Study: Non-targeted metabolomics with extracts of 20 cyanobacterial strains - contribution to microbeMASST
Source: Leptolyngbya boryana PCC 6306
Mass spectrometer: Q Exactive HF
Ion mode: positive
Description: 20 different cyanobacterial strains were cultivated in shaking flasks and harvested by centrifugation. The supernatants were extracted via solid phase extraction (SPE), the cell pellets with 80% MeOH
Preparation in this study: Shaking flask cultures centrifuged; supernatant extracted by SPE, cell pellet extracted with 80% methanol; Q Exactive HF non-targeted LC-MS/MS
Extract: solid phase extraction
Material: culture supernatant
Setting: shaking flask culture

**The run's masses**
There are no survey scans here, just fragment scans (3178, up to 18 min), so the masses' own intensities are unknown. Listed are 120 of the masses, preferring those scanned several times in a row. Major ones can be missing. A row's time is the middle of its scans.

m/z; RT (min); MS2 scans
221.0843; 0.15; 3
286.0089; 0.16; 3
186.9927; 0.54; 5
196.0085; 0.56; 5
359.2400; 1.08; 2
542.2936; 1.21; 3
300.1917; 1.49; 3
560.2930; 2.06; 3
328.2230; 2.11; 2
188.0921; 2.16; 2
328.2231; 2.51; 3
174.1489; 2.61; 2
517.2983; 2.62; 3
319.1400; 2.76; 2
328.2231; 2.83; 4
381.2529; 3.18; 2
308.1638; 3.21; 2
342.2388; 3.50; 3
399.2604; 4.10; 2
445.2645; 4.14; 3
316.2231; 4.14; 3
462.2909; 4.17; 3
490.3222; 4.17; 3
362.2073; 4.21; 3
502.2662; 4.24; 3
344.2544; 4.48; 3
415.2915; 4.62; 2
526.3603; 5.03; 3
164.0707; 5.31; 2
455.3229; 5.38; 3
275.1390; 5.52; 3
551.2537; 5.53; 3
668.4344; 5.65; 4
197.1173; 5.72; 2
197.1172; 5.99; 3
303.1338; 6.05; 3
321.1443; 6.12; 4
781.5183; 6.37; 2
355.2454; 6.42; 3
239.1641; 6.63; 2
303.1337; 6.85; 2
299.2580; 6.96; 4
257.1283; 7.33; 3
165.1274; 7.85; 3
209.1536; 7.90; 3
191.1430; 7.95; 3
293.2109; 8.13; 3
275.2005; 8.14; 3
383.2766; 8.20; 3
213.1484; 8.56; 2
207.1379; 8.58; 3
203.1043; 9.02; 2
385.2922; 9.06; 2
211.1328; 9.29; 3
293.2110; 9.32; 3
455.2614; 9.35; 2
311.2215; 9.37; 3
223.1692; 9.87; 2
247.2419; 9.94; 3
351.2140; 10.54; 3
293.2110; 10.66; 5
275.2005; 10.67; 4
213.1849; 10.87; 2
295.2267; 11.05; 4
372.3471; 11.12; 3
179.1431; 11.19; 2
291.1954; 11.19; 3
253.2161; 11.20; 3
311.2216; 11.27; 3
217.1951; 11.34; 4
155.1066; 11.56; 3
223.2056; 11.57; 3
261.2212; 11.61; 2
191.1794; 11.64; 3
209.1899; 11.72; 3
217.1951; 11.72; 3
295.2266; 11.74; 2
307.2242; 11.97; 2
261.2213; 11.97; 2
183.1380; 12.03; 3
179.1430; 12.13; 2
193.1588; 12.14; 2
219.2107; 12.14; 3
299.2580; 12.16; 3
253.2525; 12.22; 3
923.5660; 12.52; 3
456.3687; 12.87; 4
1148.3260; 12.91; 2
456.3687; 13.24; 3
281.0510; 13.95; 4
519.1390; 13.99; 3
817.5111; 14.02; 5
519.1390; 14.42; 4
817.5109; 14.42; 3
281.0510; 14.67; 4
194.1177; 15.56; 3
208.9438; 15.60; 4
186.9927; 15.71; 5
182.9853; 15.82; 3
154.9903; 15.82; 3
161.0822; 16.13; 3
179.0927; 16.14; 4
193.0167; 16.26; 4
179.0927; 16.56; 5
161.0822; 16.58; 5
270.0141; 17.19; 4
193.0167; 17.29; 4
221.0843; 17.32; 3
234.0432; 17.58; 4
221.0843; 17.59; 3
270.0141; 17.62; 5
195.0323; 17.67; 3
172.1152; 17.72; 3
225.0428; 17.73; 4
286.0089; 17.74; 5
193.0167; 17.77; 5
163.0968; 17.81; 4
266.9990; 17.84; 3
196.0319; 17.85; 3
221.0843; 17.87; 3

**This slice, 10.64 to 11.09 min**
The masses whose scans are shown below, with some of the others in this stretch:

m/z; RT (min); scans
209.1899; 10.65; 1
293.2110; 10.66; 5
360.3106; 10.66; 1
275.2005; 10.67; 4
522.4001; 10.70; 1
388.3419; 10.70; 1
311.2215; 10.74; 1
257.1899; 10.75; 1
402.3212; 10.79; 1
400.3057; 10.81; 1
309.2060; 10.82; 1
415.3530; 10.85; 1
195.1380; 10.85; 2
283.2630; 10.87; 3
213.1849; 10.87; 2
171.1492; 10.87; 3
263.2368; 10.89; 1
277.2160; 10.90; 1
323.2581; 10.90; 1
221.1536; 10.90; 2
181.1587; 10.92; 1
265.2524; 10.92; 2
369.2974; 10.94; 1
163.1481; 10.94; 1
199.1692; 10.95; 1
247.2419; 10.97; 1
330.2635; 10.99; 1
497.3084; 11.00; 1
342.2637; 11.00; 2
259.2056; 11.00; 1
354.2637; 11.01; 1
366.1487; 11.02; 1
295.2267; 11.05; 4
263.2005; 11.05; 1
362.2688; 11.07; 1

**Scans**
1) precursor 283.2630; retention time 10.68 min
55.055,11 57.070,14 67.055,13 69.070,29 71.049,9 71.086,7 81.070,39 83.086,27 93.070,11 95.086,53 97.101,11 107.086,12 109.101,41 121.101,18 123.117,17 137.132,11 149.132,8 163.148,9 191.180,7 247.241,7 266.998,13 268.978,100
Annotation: C18H35O2+; most likely C18H34O2 as [M+H]+. No structure assigned.
Peak formulas, by exact mass:
  55.055 = C4H7+
  57.070 = C4H9+
  67.055 = C5H7+
  69.070 = C5H9+
  71.049 = C4H7O+
  71.086 = C5H11+
  81.070 = C6H9+
  83.086 = C6H11+
  93.070 = C7H9+
  95.086 = C7H11+ (C11H24O2 lost)
  97.101 = C7H13+ (C11H22O2 lost)
  107.086 = C8H11+
  109.101 = C8H13+ (C10H22O2 lost)
  121.101 = C9H13+
  123.117 = C9H15+ (C9H20O2 lost)
  137.132 = C10H17+ (C8H18O2 lost)
  149.132 = C11H17+

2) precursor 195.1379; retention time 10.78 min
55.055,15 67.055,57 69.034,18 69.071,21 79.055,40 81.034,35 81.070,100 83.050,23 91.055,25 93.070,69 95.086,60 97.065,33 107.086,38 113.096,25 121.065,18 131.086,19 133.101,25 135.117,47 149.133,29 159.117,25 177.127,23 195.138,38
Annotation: The ion is C12H19O2+.
Peak formulas, by exact mass:
  55.055 = C4H7+ (C8H12O2 lost)
  67.055 = C5H7+ (C7H12O2 lost)
  69.034 = C4H5O+ (C8H14O lost)
  69.071 = C5H9+ (C7H10O2 lost)
  79.055 = C6H7+ (C6H12O2 lost)
  81.034 = C5H5O+ (C7H14O lost)
  81.070 = C6H9+ (C6H10O2 lost)
  83.050 = C5H7O+ (C7H12O lost)
  91.055 = C7H7+ (C5H12O2 lost)
  93.070 = C7H9+ (C5H10O2 lost)
  95.086 = C7H11+ (C5H8O2 lost)
  97.065 = C6H9O+ (C6H10O lost)
  107.086 = C8H11+ (C4H8O2 lost)
  113.096 = C7H13O+ (C5H6O lost)
  121.065 = C8H9O+ (C4H10O lost)
  131.086 = C10H11+
  133.101 = C10H13+ (C2H6O2 lost)
  135.117 = C10H15+ (C2H4O2 lost)
  149.133 = C11H17+ (CH2O2 lost)
  159.117 = C12H15+ (2 H2O lost)
  177.127 = C12H17O+ (H2O lost)
  195.138 = precursor

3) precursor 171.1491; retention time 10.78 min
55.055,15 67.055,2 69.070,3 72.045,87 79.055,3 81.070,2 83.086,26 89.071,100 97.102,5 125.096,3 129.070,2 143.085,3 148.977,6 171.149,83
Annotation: C9H19N2O+; most likely C9H18N2O as [M+H]+. No structure assigned.
Peak formulas, by exact mass:
  55.055 = C4H7+ (C5H12N2O lost)
  72.045 = C3H6NO+ (C6H13N lost)
  83.086 = C6H11+ (C3H8N2O lost)
  89.071 = C3H9N2O+ (C6H10 lost)
  97.102 = C7H13+ (C2H6N2O lost)
  171.149 = precursor
Structure candidates for C9H18N2O [M+H]+, most likely first:
  3-Cyclohexyl-1,1-dimethylurea, CN(C)C(=O)NC1CCCCC1 (0.28)
  none of these (0.72)

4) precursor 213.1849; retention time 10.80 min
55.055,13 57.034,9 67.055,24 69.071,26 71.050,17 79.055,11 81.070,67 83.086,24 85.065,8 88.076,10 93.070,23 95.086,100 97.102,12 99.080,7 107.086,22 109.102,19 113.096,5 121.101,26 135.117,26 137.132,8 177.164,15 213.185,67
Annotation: C13H25O2+; most likely C13H24O2 as [M+H]+. No structure assigned.
Peak formulas, by exact mass:
  55.055 = C4H7+ (C9H18O2 lost)
  57.034 = C3H5O+ (C10H20O lost)
  67.055 = C5H7+ (C8H18O2 lost)
  69.071 = C5H9+ (C8H16O2 lost)
  71.050 = C4H7O+ (C9H18O lost)
  79.055 = C6H7+
  81.070 = C6H9+ (C7H16O2 lost)
  83.086 = C6H11+ (C7H14O2 lost)
  85.065 = C5H9O+ (C8H16O lost)
  93.070 = C7H9+
  95.086 = C7H11+ (C6H14O2 lost)
  97.102 = C7H13+ (C6H12O2 lost)
  99.080 = C6H11O+ (C7H14O lost)
  107.086 = C8H11+
  109.102 = C8H13+ (C5H12O2 lost)
  113.096 = C7H13O+ (C6H12O lost)
  135.117 = C10H15+
  137.132 = C10H17+ (C3H8O2 lost)
  177.164 = C13H21+ (2 H2O lost)
  213.185 = precursor

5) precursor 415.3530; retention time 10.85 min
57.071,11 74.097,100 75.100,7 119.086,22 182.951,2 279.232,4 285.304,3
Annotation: Tentative formulas, best first: C23H47N2O4+ 0.66. The first would be C23H46N2O4 as [M+H]+. Under C23H47N2O4+: fragments: 119.086 C9H11+, 74.097 C4H12N+, 57.071 C4H9+.

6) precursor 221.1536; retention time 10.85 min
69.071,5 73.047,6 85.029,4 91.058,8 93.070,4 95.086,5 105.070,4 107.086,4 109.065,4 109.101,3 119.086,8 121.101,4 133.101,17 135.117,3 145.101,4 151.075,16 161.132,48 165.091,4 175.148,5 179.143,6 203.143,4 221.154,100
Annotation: The ion is C14H21O2+.
Peak formulas, by exact mass:
  69.071 = C5H9+ (C9H12O2 lost)
  85.029 = C4H5O2+ (C10H16 lost)
  93.070 = C7H9+ (C7H12O2 lost)
  95.086 = C7H11+ (C7H10O2 lost)
  105.070 = C8H9+ (C6H12O2 lost)
  107.086 = C8H11+ (C6H10O2 lost)
  109.065 = C7H9O+ (C7H12O lost)
  109.101 = C8H13+ (C6H8O2 lost)
  119.086 = C9H11+ (C5H10O2 lost)
  121.101 = C9H13+ (C5H8O2 lost)
  133.101 = C10H13+ (C4H8O2 lost)
  135.117 = C10H15+ (C4H6O2 lost)
  145.101 = C11H13+ (C3H8O2 lost)
  151.075 = C9H11O2+ (C5H10 lost)
  161.132 = C12H17+ (C2H4O2 lost)
  165.091 = C10H13O2+ (C4H8 lost)
  175.148 = C13H19+ (CH2O2 lost)
  179.143 = C12H19O+ (C2H2O lost)
  203.143 = C14H19O+ (H2O lost)
  221.154 = precursor

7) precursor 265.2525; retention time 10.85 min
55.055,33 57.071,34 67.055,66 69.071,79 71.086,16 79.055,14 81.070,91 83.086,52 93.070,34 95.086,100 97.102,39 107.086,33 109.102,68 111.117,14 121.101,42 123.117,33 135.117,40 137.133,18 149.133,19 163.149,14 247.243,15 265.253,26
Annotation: Lipid FA 18:1 (C18H34O2, [M+H-H2O]+), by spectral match. The chain is known only by its carbons and double bonds. Class: fatty acid.
Peak formulas, by exact mass:
  55.055 = C4H7+
  57.071 = C4H9+
  67.055 = C5H7+ (C13H26O lost)
  69.071 = C5H9+ (C13H24O lost)
  71.086 = C5H11+ (C13H22O lost)
  79.055 = C6H7+ (C12H26O lost)
  81.070 = C6H9+ (C12H24O lost)
  83.086 = C6H11+ (C12H22O lost)
  93.070 = C7H9+ (C11H24O lost)
  95.086 = C7H11+ (C11H22O lost)
  97.102 = C7H13+ (C11H20O lost)
  107.086 = C8H11+ (C10H22O lost)
  109.102 = C8H13+ (C10H20O lost)
  111.117 = C8H15+ (C10H18O lost)
  121.101 = C9H13+ (C9H20O lost)
  123.117 = C9H15+ (C9H18O lost)
  135.117 = C10H15+ (C8H18O lost)
  137.133 = C10H17+ (C8H16O lost)
  149.133 = C11H17+ (C7H16O lost)
  163.149 = C12H19+ (C6H14O lost)
  247.243 = C18H31+ (H2O lost)
  265.253 = precursor

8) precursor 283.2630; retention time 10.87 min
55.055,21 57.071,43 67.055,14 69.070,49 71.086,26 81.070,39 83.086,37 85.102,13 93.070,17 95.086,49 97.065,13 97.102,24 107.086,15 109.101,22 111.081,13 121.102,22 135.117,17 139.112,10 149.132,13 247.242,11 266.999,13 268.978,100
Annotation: The ion is C18H35O2+. Likely class: Fatty Acyls.
Peak formulas, by exact mass:
  55.055 = C4H7+
  57.071 = C4H9+
  67.055 = C5H7+
  69.070 = C5H9+
  71.086 = C5H11+
  81.070 = C6H9+
  83.086 = C6H11+
  85.102 = C6H13+ (C12H22O2 lost)
  93.070 = C7H9+
  95.086 = C7H11+ (C11H24O2 lost)
  97.065 = C6H9O+ (C12H26O lost)
  97.102 = C7H13+ (C11H22O2 lost)
  107.086 = C8H11+
  109.101 = C8H13+ (C10H22O2 lost)
  111.081 = C7H11O+ (C11H24O lost)
  121.102 = C9H13+
  135.117 = C10H15+
  139.112 = C9H15O+ (C9H20O lost)
  149.132 = C11H17+
  247.242 = C18H31+ (2 H2O lost)

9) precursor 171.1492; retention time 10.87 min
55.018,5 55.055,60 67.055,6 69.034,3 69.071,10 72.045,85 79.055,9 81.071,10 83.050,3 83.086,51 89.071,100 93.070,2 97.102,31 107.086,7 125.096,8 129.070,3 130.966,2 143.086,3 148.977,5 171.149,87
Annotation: C9H19N2O+; most likely C9H18N2O as [M+H]+. No structure assigned.
Peak formulas, by exact mass:
  55.018 = C3H3O+ (C6H16N2 lost)
  55.055 = C4H7+ (C5H12N2O lost)
  67.055 = C5H7+ (C4H12N2O lost)
  69.071 = C5H9+ (C4H10N2O lost)
  72.045 = C3H6NO+ (C6H13N lost)
  79.055 = C6H7+
  81.071 = C6H9+ (C3H10N2O lost)
  83.086 = C6H11+ (C3H8N2O lost)
  89.071 = C3H9N2O+ (C6H10 lost)
  97.102 = C7H13+ (C2H6N2O lost)
  107.086 = C8H11+
  125.096 = C8H13O+ (CH6N2 lost)
  171.149 = precursor
Structure candidates for C9H18N2O [M+H]+, most likely first:
  3-Cyclohexyl-1,1-dimethylurea, CN(C)C(=O)NC1CCCCC1 (0.48)
  none of these (0.52)

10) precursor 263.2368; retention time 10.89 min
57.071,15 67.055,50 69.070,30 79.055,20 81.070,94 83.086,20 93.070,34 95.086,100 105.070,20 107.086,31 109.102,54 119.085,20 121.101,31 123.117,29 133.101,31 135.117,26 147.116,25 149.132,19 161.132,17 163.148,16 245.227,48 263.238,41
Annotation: The ion is C18H31O+. Likely class: Fatty Acyls.
Peak formulas, by exact mass:
  57.071 = C4H9+
  67.055 = C5H7+ (C13H24O lost)
  69.070 = C5H9+ (C13H22O lost)
  79.055 = C6H7+ (C12H24O lost)
  81.070 = C6H9+ (C12H22O lost)
  83.086 = C6H11+ (C12H20O lost)
  93.070 = C7H9+ (C11H22O lost)
  95.086 = C7H11+ (C11H20O lost)
  105.070 = C8H9+ (C10H22O lost)
  107.086 = C8H11+ (C10H20O lost)
  109.102 = C8H13+ (C10H18O lost)
  119.085 = C9H11+ (C9H20O lost)
  121.101 = C9H13+ (C9H18O lost)
  123.117 = C9H15+ (C9H16O lost)
  133.101 = C10H13+ (C8H18O lost)
  135.117 = C10H15+ (C8H16O lost)
  147.116 = C11H15+ (C7H16O lost)
  149.132 = C11H17+ (C7H14O lost)
  161.132 = C12H17+ (C6H14O lost)
  163.148 = C12H19+ (C6H12O lost)
  245.227 = C18H29+ (H2O lost)
  263.238 = precursor

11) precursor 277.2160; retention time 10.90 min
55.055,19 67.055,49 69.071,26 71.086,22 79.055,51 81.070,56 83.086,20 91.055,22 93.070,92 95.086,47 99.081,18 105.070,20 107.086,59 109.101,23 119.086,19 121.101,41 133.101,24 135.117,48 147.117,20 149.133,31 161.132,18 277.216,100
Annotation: The ion is C18H29O2+.
Peak formulas, by exact mass:
  55.055 = C4H7+
  67.055 = C5H7+
  69.071 = C5H9+
  71.086 = C5H11+
  79.055 = C6H7+ (C12H22O2 lost)
  81.070 = C6H9+ (C12H20O2 lost)
  83.086 = C6H11+ (C12H18O2 lost)
  91.055 = C7H7+ (C11H22O2 lost)
  93.070 = C7H9+ (C11H20O2 lost)
  95.086 = C7H11+ (C11H18O2 lost)
  99.081 = C6H11O+ (C12H18O lost)
  105.070 = C8H9+ (C10H20O2 lost)
  107.086 = C8H11+ (C10H18O2 lost)
  109.101 = C8H13+ (C10H16O2 lost)
  119.086 = C9H11+ (C9H18O2 lost)
  121.101 = C9H13+ (C9H16O2 lost)
  133.101 = C10H13+ (C8H16O2 lost)
  135.117 = C10H15+ (C8H14O2 lost)
  147.117 = C11H15+ (C7H14O2 lost)
  149.133 = C11H17+ (C7H12O2 lost)
  161.132 = C12H17+ (C6H12O2 lost)
  277.216 = precursor

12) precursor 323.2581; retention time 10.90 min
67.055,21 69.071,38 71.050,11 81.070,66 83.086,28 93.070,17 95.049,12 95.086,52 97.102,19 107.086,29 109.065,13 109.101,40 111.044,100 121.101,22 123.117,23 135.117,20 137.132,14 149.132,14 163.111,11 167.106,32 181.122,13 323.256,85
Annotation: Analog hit: FA 18:3 methyl ester | [M+H]+ | delta +30.0106 | +CH2O. That gives C20H34O3 ([M+H]+). Treat the relationship as a lead only.
Peak formulas, by exact mass:
  67.055 = C5H7+
  69.071 = C5H9+
  81.070 = C6H9+
  83.086 = C6H11+
  93.070 = C7H9+
  95.049 = C6H7O+
  95.086 = C7H11+
  97.102 = C7H13+
  107.086 = C8H11+
  109.065 = C7H9O+
  109.101 = C8H13+
  121.101 = C9H13+
  123.117 = C9H15+
  135.117 = C10H15+ (C10H20O3 lost)
  149.132 = C11H17+ (C9H18O3 lost)
  163.111 = C11H15O+ (C9H20O2 lost)
  167.106 = C10H15O2+ (C10H20O lost)
  181.122 = C11H17O2+ (C9H18O lost)
  323.256 = precursor

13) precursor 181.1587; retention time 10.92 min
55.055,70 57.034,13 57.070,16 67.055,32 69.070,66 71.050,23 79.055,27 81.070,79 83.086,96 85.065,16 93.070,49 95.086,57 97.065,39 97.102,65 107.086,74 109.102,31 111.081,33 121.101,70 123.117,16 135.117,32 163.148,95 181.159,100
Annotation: The ion is C12H21O+.
Peak formulas, by exact mass:
  55.055 = C4H7+ (C8H14O lost)
  57.034 = C3H5O+ (C9H16 lost)
  57.070 = C4H9+ (C8H12O lost)
  67.055 = C5H7+ (C7H14O lost)
  69.070 = C5H9+ (C7H12O lost)
  71.050 = C4H7O+ (C8H14 lost)
  79.055 = C6H7+ (C6H14O lost)
  81.070 = C6H9+ (C6H12O lost)
  83.086 = C6H11+ (C6H10O lost)
  85.065 = C5H9O+ (C7H12 lost)
  93.070 = C7H9+ (C5H12O lost)
  95.086 = C7H11+ (C5H10O lost)
  97.065 = C6H9O+ (C6H12 lost)
  97.102 = C7H13+ (C5H8O lost)
  107.086 = C8H11+ (C4H10O lost)
  109.102 = C8H13+ (C4H8O lost)
  111.081 = C7H11O+ (C5H10 lost)
  121.101 = C9H13+ (C3H8O lost)
  123.117 = C9H15+ (C3H6O lost)
  135.117 = C10H15+ (C2H6O lost)
  163.148 = C12H19+ (H2O lost)
  181.159 = precursor

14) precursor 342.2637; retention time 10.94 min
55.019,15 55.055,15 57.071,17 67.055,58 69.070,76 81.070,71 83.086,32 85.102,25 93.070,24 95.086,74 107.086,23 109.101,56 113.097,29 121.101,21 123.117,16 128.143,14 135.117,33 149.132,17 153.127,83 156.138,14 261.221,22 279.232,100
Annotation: The ion is C19H36NO4+.
Peak formulas, by exact mass:
  55.019 = C3H3O+
  55.055 = C4H7+
  57.071 = C4H9+
  67.055 = C5H7+
  69.070 = C5H9+
  81.070 = C6H9+
  83.086 = C6H11+
  85.102 = C6H13+
  93.070 = C7H9+
  95.086 = C7H11+
  107.086 = C8H11+
  109.101 = C8H13+
  113.097 = C7H13O+
  121.101 = C9H13+
  123.117 = C9H15+
  128.143 = C8H18N+
  135.117 = C10H15+
  149.132 = C11H17+ (C8H19NO4 lost)
  153.127 = C10H17O+ (C9H19NO3 lost)
  156.138 = C9H18NO+ (C10H18O3 lost)
  261.221 = C18H29O+
  279.232 = C18H31O2+ (CH5NO2 lost)

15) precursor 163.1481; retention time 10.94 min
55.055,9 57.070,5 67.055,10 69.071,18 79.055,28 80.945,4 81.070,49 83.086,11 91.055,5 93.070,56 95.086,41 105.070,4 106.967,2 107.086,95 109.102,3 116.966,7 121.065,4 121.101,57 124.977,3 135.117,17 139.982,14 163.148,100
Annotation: The ion is C12H19+.
Peak formulas, by exact mass:
  55.055 = C4H7+ (C8H12 lost)
  57.070 = C4H9+ (C8H10 lost)
  67.055 = C5H7+ (C7H12 lost)
  69.071 = C5H9+ (C7H10 lost)
  79.055 = C6H7+ (C6H12 lost)
  81.070 = C6H9+ (C6H10 lost)
  83.086 = C6H11+ (C6H8 lost)
  91.055 = C7H7+ (C5H12 lost)
  93.070 = C7H9+ (C5H10 lost)
  95.086 = C7H11+ (C5H8 lost)
  105.070 = C8H9+ (C4H10 lost)
  107.086 = C8H11+ (C4H8 lost)
  121.101 = C9H13+ (C3H6 lost)
  135.117 = C10H15+ (C2H4 lost)
  163.148 = precursor

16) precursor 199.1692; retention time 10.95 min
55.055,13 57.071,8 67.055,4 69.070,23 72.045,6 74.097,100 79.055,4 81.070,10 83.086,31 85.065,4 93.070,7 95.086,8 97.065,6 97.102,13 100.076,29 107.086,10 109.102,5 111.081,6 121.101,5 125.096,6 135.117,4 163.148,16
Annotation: C12H23O2+; most likely C12H22O2 as [M+H]+. No structure assigned.

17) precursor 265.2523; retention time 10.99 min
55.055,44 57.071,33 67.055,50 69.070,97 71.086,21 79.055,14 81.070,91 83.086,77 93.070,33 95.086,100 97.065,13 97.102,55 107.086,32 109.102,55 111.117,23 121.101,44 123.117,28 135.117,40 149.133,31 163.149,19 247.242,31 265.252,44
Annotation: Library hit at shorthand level: FA 18:1 | C18H34O2 | [M+H-H2O]+. Compound class: fatty acid.
Peak formulas, by exact mass:
  55.055 = C4H7+
  57.071 = C4H9+
  67.055 = C5H7+ (C13H26O lost)
  69.070 = C5H9+ (C13H24O lost)
  71.086 = C5H11+ (C13H22O lost)
  79.055 = C6H7+ (C12H26O lost)
  81.070 = C6H9+ (C12H24O lost)
  83.086 = C6H11+ (C12H22O lost)
  93.070 = C7H9+ (C11H24O lost)
  95.086 = C7H11+ (C11H22O lost)
  97.065 = C6H9O+ (C12H24 lost)
  97.102 = C7H13+ (C11H20O lost)
  107.086 = C8H11+ (C10H22O lost)
  109.102 = C8H13+ (C10H20O lost)
  111.117 = C8H15+ (C10H18O lost)
  121.101 = C9H13+ (C9H20O lost)
  123.117 = C9H15+ (C9H18O lost)
  135.117 = C10H15+ (C8H18O lost)
  149.133 = C11H17+ (C7H16O lost)
  163.149 = C12H19+ (C6H14O lost)
  247.242 = C18H31+ (H2O lost)
  265.252 = precursor

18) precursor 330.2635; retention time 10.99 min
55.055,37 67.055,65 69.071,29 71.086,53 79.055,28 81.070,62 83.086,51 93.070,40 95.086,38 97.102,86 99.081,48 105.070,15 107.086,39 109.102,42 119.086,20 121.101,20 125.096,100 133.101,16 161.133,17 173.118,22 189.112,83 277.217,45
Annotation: C18H36NO4+; most likely C18H32O4 as [M+NH4]+. No structure assigned.
Peak formulas, by exact mass:
  55.055 = C4H7+
  67.055 = C5H7+
  69.071 = C5H9+
  71.086 = C5H11+
  79.055 = C6H7+
  81.070 = C6H9+
  83.086 = C6H11+
  93.070 = C7H9+
  95.086 = C7H11+
  97.102 = C7H13+
  99.081 = C6H11O+
  105.070 = C8H9+
  107.086 = C8H11+
  109.102 = C8H13+
  119.086 = C9H11+
  121.101 = C9H13+
  125.096 = C8H13O+
  133.101 = C10H13+
  161.133 = C12H17+
  173.118 = C9H17O3+ (C9H19NO lost)
  189.112 = C9H17O4+ (C9H19N lost)
  277.217 = C18H29O2+ (2 H2O + NH3 lost)

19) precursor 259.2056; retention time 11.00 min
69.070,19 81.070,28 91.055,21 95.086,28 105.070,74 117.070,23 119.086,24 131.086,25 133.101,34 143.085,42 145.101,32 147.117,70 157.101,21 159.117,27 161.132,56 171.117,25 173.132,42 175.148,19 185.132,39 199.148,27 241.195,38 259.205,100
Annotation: The ion is C18H27O+.
Peak formulas, by exact mass:
  69.070 = C5H9+ (C13H18O lost)
  81.070 = C6H9+ (C12H18O lost)
  91.055 = C7H7+ (C11H20O lost)
  95.086 = C7H11+ (C11H16O lost)
  105.070 = C8H9+ (C10H18O lost)
  117.070 = C9H9+ (C9H18O lost)
  119.086 = C9H11+ (C9H16O lost)
  131.086 = C10H11+ (C8H16O lost)
  133.101 = C10H13+ (C8H14O lost)
  143.085 = C11H11+ (C7H16O lost)
  145.101 = C11H13+ (C7H14O lost)
  147.117 = C11H15+ (C7H12O lost)
  157.101 = C12H13+ (C6H14O lost)
  159.117 = C12H15+ (C6H12O lost)
  161.132 = C12H17+ (C6H10O lost)
  171.117 = C13H15+ (C5H12O lost)
  173.132 = C13H17+ (C5H10O lost)
  175.148 = C13H19+ (C5H8O lost)
  185.132 = C14H17+ (C4H10O lost)
  199.148 = C15H19+ (C3H8O lost)
  259.205 = precursor

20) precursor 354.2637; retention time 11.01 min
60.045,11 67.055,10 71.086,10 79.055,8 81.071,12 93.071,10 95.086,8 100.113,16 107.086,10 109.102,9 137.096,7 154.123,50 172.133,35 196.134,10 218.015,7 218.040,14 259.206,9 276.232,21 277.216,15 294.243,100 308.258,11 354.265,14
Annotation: The ion is C20H36NO4+.
Peak formulas, by exact mass:
  60.045 = C2H6NO+
  67.055 = C5H7+
  71.086 = C5H11+
  79.055 = C6H7+
  81.071 = C6H9+
  93.071 = C7H9+
  95.086 = C7H11+
  100.113 = C6H14N+
  107.086 = C8H11+
  109.102 = C8H13+
  137.096 = C9H13O+
  154.123 = C9H16NO+
  172.133 = C9H18NO2+ (C11H18O2 lost)
  196.134 = C11H18NO2+ (C9H18O2 lost)
  259.206 = C18H27O+
  276.232 = C18H30NO+ (C2H6O3 lost)
  277.216 = C18H29O2+ (C2H7NO2 lost)
  294.243 = C18H32NO2+ (C2H4O2 lost)
  354.265 = precursor

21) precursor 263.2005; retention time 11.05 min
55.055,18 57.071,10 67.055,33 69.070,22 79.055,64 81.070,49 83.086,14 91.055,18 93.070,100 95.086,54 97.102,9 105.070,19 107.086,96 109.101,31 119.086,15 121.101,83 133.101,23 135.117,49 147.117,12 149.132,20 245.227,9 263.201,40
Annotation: Tentatively the lipid FA 17:3;O (C17H28O3, [M+H-H2O]+).
Peak formulas, by exact mass:
  55.055 = C4H7+
  57.071 = C4H9+
  67.055 = C5H7+ (C12H20O2 lost)
  69.070 = C5H9+ (C12H18O2 lost)
  79.055 = C6H7+ (C11H20O2 lost)
  81.070 = C6H9+ (C11H18O2 lost)
  83.086 = C6H11+ (C11H16O2 lost)
  91.055 = C7H7+ (C10H20O2 lost)
  93.070 = C7H9+ (C10H18O2 lost)
  95.086 = C7H11+ (C10H16O2 lost)
  97.102 = C7H13+ (C10H14O2 lost)
  105.070 = C8H9+ (C9H18O2 lost)
  107.086 = C8H11+ (C9H16O2 lost)
  109.101 = C8H13+ (C9H14O2 lost)
  119.086 = C9H11+ (C8H16O2 lost)
  121.101 = C9H13+ (C8H14O2 lost)
  133.101 = C10H13+ (C7H14O2 lost)
  135.117 = C10H15+ (C7H12O2 lost)
  147.117 = C11H15+ (C6H12O2 lost)
  149.132 = C11H17+ (C6H10O2 lost)
  263.201 = precursor

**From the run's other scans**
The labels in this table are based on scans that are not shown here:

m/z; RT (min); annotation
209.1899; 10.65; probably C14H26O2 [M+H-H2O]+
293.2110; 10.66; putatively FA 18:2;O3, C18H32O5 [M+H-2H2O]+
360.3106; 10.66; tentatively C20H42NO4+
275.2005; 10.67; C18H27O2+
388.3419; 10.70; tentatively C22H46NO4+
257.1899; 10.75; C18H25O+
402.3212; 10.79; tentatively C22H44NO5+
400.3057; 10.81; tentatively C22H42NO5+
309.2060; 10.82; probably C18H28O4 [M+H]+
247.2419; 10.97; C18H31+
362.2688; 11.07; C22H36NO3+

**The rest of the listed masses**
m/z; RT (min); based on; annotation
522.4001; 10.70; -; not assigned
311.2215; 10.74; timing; probably [M+H-H2O]+ of the molecule that gives 293.2110 (putatively FA 18:2;O3)
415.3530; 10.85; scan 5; not assigned
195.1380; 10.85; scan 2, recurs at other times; C12H19O2+ (perhaps background, or a peak's tail)
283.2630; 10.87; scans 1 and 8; probably C18H34O2 [M+H]+
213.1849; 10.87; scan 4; probably C13H24O2 [M+H]+
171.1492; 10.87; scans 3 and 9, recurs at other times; probably C9H18N2O [M+H]+ (perhaps background, or a peak's tail)
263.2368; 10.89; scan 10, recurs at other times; C18H31O+ (perhaps background, or a peak's tail)
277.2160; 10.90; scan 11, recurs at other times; C18H29O2+ (perhaps background, or a peak's tail)
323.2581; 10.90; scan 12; probably C20H34O3 [M+H]+
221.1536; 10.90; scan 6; C14H21O2+
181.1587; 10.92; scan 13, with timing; probably [M+H-H2O]+ of the molecule that gives 199.1692 (C12H22O2)
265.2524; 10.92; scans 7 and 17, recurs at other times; putatively FA 18:1, C18H34O2 [M+H-H2O]+ (perhaps background, or a peak's tail)
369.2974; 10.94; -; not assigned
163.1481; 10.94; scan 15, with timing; probably [M+H-2H2O]+ of the molecule that gives 199.1692 (C12H22O2)
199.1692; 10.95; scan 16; probably C12H22O2 [M+H]+
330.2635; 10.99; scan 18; probably C18H32O4 [M+NH4]+
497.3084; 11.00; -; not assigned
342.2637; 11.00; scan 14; C19H36NO4+
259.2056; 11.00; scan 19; C18H27O+
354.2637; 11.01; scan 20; C20H36NO4+
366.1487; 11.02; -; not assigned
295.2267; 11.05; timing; probably [M+H-H2O]+ of the molecule that gives 330.2635 (C18H32O4)
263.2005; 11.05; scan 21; tentatively FA 17:3;O, C17H28O3 [M+H-H2O]+

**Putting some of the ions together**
- At 10.66 min, 2 masses probably come from one molecule, putatively FA 18:2;O3 (C18H32O5): 293.2110 [M+H-2H2O]+ and 311.2215 [M+H-H2O]+.
- At 10.95 min, 3 masses probably come from one molecule, C12H22O2: 199.1692 [M+H]+, 181.1587 [M+H-H2O]+ and 163.1481 [M+H-2H2O]+.
- At 10.99 min, 2 masses probably come from one molecule, C18H32O4: 330.2635 [M+NH4]+ and 295.2267 [M+H-H2O]+.